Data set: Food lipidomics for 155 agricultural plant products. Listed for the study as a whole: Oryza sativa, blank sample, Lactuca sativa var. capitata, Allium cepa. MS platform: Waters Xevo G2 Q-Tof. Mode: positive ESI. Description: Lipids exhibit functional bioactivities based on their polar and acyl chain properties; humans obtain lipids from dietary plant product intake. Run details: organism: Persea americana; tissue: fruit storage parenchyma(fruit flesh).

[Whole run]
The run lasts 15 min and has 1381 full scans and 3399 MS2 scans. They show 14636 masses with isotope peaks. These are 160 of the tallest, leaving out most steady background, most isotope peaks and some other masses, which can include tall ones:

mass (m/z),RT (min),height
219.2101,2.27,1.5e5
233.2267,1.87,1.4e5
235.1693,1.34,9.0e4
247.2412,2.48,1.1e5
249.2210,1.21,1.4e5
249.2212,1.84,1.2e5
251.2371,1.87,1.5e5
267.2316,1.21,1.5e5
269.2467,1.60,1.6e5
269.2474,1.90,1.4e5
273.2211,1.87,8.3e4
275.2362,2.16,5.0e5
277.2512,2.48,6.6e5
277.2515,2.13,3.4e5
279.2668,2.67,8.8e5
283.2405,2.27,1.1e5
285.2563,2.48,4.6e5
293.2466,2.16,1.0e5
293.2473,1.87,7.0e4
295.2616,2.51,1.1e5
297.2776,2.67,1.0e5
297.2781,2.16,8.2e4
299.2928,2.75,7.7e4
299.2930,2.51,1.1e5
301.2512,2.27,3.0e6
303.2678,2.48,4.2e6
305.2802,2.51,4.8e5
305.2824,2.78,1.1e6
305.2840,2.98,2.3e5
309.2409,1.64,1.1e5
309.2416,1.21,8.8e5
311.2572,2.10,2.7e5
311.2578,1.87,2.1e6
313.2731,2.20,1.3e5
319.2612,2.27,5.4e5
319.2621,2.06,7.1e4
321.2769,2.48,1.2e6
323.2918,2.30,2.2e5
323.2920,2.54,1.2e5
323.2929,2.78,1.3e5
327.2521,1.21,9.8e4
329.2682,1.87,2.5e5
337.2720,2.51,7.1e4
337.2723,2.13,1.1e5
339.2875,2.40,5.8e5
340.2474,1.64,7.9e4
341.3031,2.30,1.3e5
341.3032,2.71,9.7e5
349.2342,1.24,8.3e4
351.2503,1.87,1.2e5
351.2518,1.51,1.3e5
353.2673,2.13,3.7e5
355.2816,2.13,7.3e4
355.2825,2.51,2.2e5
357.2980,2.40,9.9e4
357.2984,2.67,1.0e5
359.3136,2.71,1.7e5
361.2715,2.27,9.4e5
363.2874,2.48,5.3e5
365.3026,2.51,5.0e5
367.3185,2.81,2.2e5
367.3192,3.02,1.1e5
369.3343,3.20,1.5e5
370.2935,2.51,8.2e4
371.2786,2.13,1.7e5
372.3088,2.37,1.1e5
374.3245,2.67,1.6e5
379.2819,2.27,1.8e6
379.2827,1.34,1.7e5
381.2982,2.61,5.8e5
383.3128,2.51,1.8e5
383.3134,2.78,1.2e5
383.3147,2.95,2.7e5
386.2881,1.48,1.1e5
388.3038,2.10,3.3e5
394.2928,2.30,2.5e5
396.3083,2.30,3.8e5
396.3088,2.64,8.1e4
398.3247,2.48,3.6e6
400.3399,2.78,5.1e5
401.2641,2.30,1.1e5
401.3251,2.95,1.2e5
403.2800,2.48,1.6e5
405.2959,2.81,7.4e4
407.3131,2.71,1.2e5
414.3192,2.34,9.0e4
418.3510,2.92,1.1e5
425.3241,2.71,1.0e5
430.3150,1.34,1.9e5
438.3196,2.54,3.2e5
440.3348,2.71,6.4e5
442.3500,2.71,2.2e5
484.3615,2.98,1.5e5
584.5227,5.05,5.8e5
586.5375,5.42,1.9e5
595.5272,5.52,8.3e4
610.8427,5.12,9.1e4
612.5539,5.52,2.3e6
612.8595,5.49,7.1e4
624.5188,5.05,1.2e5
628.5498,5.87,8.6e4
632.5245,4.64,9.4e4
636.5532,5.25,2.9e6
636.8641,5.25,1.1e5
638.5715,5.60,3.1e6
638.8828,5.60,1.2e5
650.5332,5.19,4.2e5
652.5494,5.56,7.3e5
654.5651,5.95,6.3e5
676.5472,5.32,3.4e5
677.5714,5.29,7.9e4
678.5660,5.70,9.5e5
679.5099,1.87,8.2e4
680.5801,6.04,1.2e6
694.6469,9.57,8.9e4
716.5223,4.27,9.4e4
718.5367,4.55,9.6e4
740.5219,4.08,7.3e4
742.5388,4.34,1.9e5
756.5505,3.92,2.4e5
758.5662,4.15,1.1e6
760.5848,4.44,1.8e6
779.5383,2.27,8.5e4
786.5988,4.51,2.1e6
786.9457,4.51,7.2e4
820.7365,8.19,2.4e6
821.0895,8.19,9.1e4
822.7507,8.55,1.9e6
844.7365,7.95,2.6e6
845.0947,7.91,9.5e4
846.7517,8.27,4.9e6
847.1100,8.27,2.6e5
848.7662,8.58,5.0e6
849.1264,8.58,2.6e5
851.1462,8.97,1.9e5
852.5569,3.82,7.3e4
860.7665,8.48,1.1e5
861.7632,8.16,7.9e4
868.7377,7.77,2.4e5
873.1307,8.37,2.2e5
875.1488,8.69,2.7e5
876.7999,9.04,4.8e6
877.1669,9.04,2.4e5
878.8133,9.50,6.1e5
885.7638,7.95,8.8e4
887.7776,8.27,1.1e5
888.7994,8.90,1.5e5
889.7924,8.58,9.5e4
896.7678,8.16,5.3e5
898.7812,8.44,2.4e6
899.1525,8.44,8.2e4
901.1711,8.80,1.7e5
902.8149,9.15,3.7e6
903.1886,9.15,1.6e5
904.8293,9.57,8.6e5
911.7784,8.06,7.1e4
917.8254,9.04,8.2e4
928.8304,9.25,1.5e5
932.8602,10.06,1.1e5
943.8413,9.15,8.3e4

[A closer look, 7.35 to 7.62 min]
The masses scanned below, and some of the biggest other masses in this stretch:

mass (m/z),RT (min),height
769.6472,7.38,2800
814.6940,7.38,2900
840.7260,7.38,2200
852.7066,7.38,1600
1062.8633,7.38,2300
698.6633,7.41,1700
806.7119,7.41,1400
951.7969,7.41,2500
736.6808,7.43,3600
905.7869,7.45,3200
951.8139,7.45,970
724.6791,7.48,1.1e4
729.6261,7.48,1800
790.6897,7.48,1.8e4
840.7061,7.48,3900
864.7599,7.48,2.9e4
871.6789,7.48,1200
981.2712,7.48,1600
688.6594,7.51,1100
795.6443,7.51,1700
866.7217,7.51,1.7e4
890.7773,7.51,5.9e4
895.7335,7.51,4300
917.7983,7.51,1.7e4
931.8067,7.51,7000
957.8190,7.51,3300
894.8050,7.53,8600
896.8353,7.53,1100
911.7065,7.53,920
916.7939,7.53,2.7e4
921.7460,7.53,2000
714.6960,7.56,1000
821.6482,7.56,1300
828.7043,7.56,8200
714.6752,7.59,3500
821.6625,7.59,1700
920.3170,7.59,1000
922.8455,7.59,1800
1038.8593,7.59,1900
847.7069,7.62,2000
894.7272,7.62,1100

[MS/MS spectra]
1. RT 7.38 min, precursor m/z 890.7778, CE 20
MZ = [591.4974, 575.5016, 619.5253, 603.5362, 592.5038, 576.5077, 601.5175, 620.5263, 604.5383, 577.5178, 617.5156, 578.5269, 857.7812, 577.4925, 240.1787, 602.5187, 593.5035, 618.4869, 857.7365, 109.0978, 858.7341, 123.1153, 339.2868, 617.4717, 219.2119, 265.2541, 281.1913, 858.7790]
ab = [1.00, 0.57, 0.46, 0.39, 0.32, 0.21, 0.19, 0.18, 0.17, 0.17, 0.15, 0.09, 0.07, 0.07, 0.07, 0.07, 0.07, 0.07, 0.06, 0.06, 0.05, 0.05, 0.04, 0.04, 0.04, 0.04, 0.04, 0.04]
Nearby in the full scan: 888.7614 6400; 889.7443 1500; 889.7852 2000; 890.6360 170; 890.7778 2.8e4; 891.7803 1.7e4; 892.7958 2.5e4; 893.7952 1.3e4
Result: Tentative composition C55H104NO7+.
Annotated peaks:
617.5156 C39H69O5+
603.5362 C39H71O4+
601.5175 C39H69O4+
592.5038 C37H68O5+•
591.4974 C37H67O5+
577.5178 C37H69O4+
575.5016 C37H67O4+
281.1913 C20H25O+
265.2541 C18H33O+
219.2119 C16H27+

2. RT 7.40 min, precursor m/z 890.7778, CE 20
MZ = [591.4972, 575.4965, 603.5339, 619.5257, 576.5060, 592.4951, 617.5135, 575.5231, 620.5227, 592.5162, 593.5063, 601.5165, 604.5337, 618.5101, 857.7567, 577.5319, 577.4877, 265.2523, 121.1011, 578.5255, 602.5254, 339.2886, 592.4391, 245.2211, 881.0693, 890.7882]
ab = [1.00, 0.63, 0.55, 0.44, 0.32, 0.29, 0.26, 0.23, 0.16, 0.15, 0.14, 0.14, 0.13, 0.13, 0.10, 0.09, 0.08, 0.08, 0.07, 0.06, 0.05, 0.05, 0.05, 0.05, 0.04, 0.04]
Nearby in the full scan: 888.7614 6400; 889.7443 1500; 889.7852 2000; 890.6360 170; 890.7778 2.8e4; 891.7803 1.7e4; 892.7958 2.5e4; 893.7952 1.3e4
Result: Composition C55H104NO7+; not identified further. Class: Glycerolipids.
Annotated peaks:
890.7882 C55H104NO7+ precursor
620.5227 C38H70NO5+
619.5257 C39H71O5+
618.5101 C38H68NO5+
617.5135 C39H69O5+
604.5337 C38H70NO4+
603.5339 C39H71O4+
601.5165 C39H69O4+
592.5162 C33H70NO7+
592.4951 C36H66NO5+
591.4972 C37H67O5+
575.5231 C34H71O6+
339.2886 C21H39O3+
265.2523 C18H33O+

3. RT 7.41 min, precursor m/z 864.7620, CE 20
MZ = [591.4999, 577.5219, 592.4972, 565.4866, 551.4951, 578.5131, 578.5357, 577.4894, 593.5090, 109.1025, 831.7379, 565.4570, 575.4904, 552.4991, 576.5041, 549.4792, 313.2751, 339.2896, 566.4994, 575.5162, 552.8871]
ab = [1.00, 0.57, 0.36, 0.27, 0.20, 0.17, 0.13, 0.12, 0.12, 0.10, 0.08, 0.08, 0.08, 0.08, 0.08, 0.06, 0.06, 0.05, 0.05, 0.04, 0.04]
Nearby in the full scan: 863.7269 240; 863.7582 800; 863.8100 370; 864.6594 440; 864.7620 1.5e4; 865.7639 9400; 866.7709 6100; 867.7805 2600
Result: Tentative composition C53H102NO7+.
Annotated peaks:
592.4972 C36H66NO5+
591.4999 C37H67O5+
578.5131 C36H68NO4+
577.5219 C37H69O4+
575.4904 C33H67O7+
565.4866 C35H65O5+
339.2896 C21H39O3+
313.2751 C19H37O3+

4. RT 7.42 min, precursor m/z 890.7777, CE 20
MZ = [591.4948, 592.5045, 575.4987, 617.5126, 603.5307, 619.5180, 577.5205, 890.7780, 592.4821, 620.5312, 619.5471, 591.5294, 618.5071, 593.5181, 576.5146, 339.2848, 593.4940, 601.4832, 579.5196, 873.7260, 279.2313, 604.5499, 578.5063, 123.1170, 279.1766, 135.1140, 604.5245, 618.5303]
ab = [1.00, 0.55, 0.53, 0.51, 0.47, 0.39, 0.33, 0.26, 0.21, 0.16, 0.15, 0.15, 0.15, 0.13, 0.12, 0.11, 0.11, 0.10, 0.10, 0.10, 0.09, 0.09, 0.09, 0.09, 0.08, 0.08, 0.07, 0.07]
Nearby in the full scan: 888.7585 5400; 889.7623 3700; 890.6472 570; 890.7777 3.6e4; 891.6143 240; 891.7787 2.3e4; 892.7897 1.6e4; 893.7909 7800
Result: Composition C55H104NO7+; not identified further. Class: Glycerolipids.
Annotated peaks:
890.7780 C55H104NO7+ precursor
619.5471 C36H75O7+
619.5180 C38H69NO5+•
618.5303 C35H72NO7+
618.5071 C38H68NO5+
617.5126 C39H69O5+
604.5499 C35H74NO6+
603.5307 C39H71O4+
593.5181 C37H69O5+
592.5045 C37H68O5+•
591.4948 C37H67O5+
577.5205 C37H69O4+
576.5146 C37H68O4+•
279.2313 C18H31O2+

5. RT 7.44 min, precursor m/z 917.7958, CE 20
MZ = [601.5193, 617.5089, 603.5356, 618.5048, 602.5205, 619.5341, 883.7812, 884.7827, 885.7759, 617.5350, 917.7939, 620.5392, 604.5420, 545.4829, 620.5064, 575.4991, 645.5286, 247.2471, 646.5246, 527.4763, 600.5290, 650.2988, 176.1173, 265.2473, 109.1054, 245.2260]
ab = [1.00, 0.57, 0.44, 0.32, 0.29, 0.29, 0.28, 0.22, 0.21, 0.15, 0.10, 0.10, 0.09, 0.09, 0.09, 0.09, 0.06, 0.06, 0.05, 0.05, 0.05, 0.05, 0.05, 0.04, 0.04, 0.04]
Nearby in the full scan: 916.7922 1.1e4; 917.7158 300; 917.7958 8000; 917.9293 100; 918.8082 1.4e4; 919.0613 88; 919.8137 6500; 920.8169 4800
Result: Composition C57H106NO7+; not identified further. Class: Glycerolipids. The selected precursor is its M+1 isotope peak.

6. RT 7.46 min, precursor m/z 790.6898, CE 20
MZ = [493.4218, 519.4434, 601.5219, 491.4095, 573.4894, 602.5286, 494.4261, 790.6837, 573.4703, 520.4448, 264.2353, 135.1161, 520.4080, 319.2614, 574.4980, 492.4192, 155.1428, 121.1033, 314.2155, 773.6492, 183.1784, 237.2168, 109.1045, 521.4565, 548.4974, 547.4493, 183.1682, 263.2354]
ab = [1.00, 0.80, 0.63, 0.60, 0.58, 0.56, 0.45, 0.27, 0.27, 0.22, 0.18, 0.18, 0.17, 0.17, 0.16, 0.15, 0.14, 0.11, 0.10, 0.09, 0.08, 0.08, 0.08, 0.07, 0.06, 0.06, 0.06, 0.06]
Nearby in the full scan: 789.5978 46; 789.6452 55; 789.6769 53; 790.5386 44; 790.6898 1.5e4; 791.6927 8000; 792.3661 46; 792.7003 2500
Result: Lipid: TG 46:3 (C49H88O6, [M+NH4]+). Only the total of carbons and double bonds is known.
Annotated peaks:
790.6837 C49H92NO6+ precursor
602.5286 C39H70O4+•
601.5219 C39H69O4+
574.4980 C37H66O4+•
573.4894 C37H65O4+
521.4565 C33H61O4+
519.4434 C33H59O4+
493.4218 C31H57O4+
492.4192 C31H56O4+•
491.4095 C31H55O4+
319.2614 C21H35O2+
263.2354 C18H31O+
155.1428 C10H19O+

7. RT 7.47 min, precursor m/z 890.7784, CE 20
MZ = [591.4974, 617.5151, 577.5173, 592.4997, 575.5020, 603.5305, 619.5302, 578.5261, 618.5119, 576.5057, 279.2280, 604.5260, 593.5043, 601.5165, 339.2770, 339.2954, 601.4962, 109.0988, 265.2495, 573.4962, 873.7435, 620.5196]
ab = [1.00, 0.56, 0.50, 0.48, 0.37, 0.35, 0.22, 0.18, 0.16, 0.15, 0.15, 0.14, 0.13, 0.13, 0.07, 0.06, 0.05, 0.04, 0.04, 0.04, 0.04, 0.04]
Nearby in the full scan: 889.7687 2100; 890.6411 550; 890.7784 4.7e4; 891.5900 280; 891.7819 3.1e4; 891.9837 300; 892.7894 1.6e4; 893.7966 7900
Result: Tentative: TG 52:3;O (C55H100O7, [M+NH4]+). Class: triacylglycerol.
Annotated peaks:
617.5151 C39H69O5+
601.5165 C39H69O4+
591.4974 C37H67O5+
577.5173 C37H69O4+

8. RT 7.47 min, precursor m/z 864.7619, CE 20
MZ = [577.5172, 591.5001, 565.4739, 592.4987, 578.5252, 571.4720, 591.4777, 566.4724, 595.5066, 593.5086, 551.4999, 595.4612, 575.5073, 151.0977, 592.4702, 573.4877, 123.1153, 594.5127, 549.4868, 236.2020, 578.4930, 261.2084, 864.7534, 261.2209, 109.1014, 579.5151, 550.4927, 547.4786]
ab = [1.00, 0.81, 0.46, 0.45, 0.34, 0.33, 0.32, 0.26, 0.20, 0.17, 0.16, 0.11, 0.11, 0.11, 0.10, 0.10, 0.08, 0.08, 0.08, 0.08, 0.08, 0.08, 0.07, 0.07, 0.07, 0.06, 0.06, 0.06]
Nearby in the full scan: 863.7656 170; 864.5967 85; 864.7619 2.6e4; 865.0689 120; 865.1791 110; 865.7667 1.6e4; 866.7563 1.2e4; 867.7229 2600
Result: Tentative composition C53H102NO7+. This scan alone may not settle the call.
Annotated peaks:
591.5001 C37H67O5+
577.5172 C37H69O4+
575.5073 C37H67O4+
565.4739 C34H63NO5+•
551.4999 C35H67O4+
549.4868 C35H65O4+
261.2209 C18H29O+
236.2020 C15H26NO+
109.1014 C8H13+

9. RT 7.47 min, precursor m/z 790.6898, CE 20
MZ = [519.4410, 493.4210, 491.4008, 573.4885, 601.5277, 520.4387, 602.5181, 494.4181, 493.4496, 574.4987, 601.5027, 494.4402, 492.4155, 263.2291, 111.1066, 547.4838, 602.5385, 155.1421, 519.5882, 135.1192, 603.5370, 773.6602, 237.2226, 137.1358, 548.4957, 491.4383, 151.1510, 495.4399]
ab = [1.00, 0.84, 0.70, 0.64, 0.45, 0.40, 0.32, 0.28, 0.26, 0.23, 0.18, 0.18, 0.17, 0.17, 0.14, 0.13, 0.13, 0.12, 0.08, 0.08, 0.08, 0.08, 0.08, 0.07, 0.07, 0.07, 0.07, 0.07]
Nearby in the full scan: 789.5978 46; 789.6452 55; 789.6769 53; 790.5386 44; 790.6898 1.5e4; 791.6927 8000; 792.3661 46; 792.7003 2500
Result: Composition C49H92NO6+; not identified further. Class: Glycerolipids. This scan alone may not settle the call.
Annotated peaks:
603.5370 C39H71O4+
602.5385 C35H72NO6+
602.5181 C38H68NO4+
601.5027 C38H67NO4+•
574.4987 C37H66O4+•
573.4885 C37H65O4+
520.4387 C32H58NO4+
519.5882 C37H75+
519.4410 C33H59O4+
495.4399 C31H59O4+
494.4181 C30H56NO4+
492.4155 C31H56O4+•
237.2226 C16H29O+
155.1421 C10H19O+

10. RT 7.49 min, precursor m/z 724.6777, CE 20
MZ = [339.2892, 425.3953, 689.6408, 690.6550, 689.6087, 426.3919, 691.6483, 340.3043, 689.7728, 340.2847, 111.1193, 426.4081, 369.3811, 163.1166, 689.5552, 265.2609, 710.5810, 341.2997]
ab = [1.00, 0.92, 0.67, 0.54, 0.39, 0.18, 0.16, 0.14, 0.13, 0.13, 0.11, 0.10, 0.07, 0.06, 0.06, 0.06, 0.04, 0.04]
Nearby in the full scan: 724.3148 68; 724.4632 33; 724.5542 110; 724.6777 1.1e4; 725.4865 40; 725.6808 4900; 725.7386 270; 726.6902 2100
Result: Lipid: DG 18:1_24:0 (C45H86O5, [M+NH4]+).
Annotated peaks:
689.6408 C45H85O4+ (loss of H2O + NH3)
426.3919 C26H52NO3+
340.2847 C20H38NO3+
339.2892 C21H39O3+

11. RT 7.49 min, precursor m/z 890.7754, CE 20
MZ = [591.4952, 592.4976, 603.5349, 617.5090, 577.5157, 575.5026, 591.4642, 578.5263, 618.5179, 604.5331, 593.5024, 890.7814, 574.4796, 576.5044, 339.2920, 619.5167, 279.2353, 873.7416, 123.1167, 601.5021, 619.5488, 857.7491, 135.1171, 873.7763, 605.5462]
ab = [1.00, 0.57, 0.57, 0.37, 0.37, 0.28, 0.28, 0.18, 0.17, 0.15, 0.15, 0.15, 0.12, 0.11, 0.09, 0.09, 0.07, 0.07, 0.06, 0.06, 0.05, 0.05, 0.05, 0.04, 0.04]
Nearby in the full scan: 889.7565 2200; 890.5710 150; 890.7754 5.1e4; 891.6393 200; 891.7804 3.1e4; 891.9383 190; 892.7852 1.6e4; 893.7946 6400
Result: Composition C55H104NO7+; not identified further. Class: Glycerolipids.
Annotated peaks:
890.7814 C55H104NO7+ precursor
619.5488 C36H75O7+
618.5179 C39H70O5+•
604.5331 C38H70NO4+
603.5349 C39H71O4+
601.5021 C35H69O7+
592.4976 C36H66NO5+
591.4952 C37H67O5+
591.4642 C36H63O6+
577.5157 C37H69O4+
575.5026 C37H67O4+

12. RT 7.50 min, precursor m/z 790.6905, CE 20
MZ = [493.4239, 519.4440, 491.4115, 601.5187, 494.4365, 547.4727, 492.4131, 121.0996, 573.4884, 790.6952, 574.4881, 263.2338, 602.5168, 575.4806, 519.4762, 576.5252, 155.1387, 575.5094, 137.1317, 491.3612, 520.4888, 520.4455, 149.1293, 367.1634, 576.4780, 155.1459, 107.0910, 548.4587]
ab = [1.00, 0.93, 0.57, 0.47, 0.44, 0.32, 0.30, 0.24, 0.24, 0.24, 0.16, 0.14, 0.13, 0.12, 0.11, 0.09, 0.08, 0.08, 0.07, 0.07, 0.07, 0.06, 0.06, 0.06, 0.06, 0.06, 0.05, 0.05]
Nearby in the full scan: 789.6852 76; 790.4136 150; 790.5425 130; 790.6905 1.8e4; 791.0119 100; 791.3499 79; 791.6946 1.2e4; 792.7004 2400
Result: triacylglycerol; TG 46:3; C49H88O6; [M+NH4]+. Only the total of carbons and double bonds is known.
Annotated peaks:
790.6952 C49H92NO6+ precursor
602.5168 C38H68NO4+
601.5187 C39H69O4+
573.4884 C37H65O4+
547.4727 C35H63O4+
519.4762 C34H63O3+
519.4440 C33H59O4+
493.4239 C31H57O4+
491.4115 C31H55O4+
137.1317 C10H17+

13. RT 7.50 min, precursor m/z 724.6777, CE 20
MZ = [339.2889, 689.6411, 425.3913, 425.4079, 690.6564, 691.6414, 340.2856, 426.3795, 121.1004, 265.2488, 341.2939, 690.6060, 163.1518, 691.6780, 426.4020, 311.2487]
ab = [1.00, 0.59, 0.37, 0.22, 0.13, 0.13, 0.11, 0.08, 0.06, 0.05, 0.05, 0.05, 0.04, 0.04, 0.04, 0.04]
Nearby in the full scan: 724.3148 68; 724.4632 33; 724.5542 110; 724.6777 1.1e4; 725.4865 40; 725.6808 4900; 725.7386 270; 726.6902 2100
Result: C45H90NO5+; most likely C45H86O5 as [M+NH4]+. No structure assigned. Class: Glycerolipids.
Annotated peaks:
689.6411 C45H85O4+ (loss of H2O + NH3)
340.2856 C20H38NO3+
339.2889 C21H39O3+

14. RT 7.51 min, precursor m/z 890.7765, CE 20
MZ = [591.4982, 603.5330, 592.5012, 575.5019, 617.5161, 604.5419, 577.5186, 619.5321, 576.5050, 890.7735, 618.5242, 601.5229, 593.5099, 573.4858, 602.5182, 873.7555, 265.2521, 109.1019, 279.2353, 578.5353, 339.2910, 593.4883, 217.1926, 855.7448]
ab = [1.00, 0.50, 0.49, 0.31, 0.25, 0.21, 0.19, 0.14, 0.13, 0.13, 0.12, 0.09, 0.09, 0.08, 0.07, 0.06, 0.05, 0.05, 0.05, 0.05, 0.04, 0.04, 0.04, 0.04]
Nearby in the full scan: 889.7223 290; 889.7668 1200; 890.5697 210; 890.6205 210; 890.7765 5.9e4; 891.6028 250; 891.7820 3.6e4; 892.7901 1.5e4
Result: Tentative composition C55H104NO7+.
Annotated peaks:
890.7735 C55H104NO7+ precursor
873.7555 C55H101O7+ (loss of NH3)
855.7448 C55H99O6+ (loss of H2O + NH3)
619.5321 C39H71O5+
618.5242 C39H70O5+•
617.5161 C39H69O5+
604.5419 C39H72O4+•
603.5330 C39H71O4+
602.5182 C38H68NO4+
601.5229 C39H69O4+
591.4982 C37H67O5+
577.5186 C37H69O4+
575.5019 C37H67O4+
573.4858 C37H65O4+
339.2910 C21H39O3+
265.2521 C18H33O+
109.1019 C8H13+

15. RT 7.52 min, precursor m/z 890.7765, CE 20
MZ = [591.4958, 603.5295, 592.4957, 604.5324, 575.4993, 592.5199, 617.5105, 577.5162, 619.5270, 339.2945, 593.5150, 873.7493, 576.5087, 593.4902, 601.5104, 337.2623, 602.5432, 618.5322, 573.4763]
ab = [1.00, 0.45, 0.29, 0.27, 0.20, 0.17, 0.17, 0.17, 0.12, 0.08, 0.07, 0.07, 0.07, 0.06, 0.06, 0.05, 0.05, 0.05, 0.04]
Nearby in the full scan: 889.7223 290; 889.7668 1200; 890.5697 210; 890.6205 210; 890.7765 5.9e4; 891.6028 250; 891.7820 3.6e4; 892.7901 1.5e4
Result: Composition C55H104NO7+; not identified further. Class: Glycerolipids.
Annotated peaks:
873.7493 C55H101O7+ (loss of NH3)
619.5270 C39H71O5+
618.5322 C35H72NO7+
617.5105 C39H69O5+
604.5324 C38H70NO4+
593.5150 C37H69O5+
592.4957 C36H66NO5+
591.4958 C37H67O5+
577.5162 C37H69O4+

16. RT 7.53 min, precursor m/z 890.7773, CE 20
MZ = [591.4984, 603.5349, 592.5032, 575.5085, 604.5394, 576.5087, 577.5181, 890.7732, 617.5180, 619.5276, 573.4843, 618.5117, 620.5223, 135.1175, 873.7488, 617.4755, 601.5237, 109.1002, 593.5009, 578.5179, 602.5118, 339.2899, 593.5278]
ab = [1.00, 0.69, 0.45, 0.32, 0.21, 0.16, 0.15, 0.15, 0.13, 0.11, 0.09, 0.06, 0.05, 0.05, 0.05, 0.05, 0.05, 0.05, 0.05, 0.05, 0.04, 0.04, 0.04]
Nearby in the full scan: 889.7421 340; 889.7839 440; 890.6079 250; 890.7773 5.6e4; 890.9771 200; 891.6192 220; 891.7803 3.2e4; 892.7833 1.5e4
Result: Composition C55H104NO7+; not identified further. Class: Glycerolipids.
Annotated peaks:
890.7732 C55H104NO7+ precursor
873.7488 C55H101O7+ (loss of NH3)
620.5223 C38H70NO5+
619.5276 C39H71O5+
618.5117 C38H68NO5+
617.5180 C39H69O5+
603.5349 C39H71O4+
591.4984 C37H67O5+
578.5179 C36H68NO4+
577.5181 C37H69O4+
576.5087 C37H68O4+•
573.4843 C37H65O4+
339.2899 C21H39O3+
109.1002 C8H13+

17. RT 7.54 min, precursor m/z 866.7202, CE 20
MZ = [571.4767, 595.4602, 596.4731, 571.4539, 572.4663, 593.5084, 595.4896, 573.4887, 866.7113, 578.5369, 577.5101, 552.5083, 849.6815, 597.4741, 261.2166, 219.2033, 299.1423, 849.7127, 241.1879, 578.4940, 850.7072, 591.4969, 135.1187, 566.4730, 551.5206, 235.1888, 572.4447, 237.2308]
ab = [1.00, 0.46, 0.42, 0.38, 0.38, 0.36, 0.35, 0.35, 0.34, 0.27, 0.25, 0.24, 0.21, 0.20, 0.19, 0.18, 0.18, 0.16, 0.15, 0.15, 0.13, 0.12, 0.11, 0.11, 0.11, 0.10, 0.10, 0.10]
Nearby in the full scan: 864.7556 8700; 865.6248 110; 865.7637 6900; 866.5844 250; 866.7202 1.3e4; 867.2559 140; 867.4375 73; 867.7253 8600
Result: Composition C55H96NO6+; not identified further.

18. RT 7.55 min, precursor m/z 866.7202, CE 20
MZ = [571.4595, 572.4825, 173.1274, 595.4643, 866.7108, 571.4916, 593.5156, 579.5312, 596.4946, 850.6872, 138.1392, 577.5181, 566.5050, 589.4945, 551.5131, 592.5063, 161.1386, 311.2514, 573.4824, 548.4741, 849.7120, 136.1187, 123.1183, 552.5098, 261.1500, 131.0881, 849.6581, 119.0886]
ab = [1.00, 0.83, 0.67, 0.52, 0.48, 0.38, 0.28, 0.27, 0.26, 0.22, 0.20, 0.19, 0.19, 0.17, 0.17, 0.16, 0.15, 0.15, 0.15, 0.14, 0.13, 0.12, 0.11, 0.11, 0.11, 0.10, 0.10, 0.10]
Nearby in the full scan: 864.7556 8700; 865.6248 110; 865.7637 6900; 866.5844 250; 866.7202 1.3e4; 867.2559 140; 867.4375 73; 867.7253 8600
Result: Composition C55H96NO6+; not identified further. Class: Glycerolipids.
Annotated peaks:
850.6872 C54H92NO6+ (loss of CH4)
593.5156 C37H69O5+
589.4945 C41H65O2+
579.5312 C37H71O4+
577.5181 C37H69O4+
572.4825 C37H64O4+•
571.4916 C34H67O6+
571.4595 C36H61NO4+•
566.5050 C39H66O2+•
261.1500 C16H21O3+

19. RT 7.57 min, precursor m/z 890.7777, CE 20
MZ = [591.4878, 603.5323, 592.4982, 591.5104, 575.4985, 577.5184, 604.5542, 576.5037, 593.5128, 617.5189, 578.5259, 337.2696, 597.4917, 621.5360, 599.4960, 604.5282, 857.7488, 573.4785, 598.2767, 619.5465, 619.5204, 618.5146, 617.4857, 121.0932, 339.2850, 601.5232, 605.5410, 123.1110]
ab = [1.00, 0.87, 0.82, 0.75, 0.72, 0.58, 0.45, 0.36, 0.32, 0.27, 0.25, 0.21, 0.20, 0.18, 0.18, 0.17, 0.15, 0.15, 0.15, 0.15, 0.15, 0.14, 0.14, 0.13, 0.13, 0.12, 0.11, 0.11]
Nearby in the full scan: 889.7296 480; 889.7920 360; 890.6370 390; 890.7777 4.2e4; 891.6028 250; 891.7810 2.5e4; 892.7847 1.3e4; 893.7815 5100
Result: Composition C55H104NO7+; not identified further. Class: Glycerolipids.
Annotated peaks:
857.7488 C54H99NO6+•
621.5360 C38H71NO5+•
619.5204 C38H69NO5+•
605.5410 C38H71NO4+•
604.5542 C35H74NO6+
604.5282 C38H70NO4+
603.5323 C39H71O4+
601.5232 C39H69O4+
593.5128 C37H69O5+
591.4878 C36H65NO5+•
577.5184 C37H69O4+
573.4785 C36H63NO4+•

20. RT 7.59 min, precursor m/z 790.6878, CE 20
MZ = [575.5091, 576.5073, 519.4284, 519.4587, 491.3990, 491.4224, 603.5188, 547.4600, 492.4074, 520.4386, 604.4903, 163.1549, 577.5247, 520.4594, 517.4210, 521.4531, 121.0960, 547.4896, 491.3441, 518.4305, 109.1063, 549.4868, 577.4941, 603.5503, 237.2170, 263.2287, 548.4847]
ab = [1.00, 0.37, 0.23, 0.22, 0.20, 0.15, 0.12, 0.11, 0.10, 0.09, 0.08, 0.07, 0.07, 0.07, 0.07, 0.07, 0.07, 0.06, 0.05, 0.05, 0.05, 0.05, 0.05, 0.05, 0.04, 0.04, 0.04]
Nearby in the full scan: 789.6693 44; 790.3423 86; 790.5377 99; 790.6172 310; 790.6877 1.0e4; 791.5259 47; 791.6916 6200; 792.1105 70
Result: Composition C49H92NO6+; not identified further. Class: Glycerolipids.
Annotated peaks:
604.4903 C37H66NO5+
603.5188 C38H69NO4+•
549.4868 C35H65O4+
547.4896 C32H67O6+
547.4600 C34H61NO4+•
521.4531 C33H61O4+
520.4386 C32H58NO4+
519.4587 C30H63O6+
519.4284 C32H57NO4+•
492.4074 C30H54NO4+
491.3990 C30H53NO4+•

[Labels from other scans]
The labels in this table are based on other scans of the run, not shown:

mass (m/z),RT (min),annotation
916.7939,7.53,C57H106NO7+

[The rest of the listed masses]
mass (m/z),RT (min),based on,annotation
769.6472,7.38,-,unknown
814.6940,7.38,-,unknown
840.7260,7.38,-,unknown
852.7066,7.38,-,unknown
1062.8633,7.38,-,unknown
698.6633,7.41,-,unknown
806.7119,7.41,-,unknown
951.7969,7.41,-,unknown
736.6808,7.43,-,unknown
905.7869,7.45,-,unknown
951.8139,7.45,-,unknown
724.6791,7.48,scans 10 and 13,"DG 18:1_24:0, C45H86O5 [M+NH4]+"
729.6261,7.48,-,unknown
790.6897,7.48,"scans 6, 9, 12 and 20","TG 46:3, C49H88O6 [M+NH4]+"
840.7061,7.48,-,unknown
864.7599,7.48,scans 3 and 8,tentatively C53H102NO7+
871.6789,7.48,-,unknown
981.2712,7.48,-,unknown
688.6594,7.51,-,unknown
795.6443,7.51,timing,probably [M+Na]+ of the molecule that gives 790.6897 (TG 46:3)
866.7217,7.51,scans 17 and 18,probably C55H96NO6+
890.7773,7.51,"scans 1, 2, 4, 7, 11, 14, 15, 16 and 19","tentatively TG 52:3;O or an isomer, C55H100O7 [M+NH4]+"
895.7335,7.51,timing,probably [M+Na]+ of the molecule that gives 890.7773 (tentatively TG 52:3;O or an isomer)
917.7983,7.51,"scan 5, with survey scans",probably an isotope peak of 916.7939
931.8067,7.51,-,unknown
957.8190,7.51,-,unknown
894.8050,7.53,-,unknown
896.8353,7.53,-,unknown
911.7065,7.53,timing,probably [M+K]+ of the molecule that gives 890.7773 (tentatively TG 52:3;O or an isomer)
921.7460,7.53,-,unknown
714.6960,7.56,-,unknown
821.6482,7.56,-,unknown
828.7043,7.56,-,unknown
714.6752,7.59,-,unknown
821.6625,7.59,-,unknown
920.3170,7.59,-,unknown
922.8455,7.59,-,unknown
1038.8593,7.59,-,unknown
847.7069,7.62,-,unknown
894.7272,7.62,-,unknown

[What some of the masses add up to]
- At 7.48 min, 2 masses probably come from one molecule, TG 46:3 (C49H88O6): 790.6897 [M+NH4]+ and 795.6443 [M+Na]+.
- At 7.51 min, 3 masses probably come from one molecule, tentatively TG 52:3;O or an isomer (C55H100O7): 890.7773 [M+NH4]+, 895.7335 [M+Na]+ and 911.7065 [M+K]+.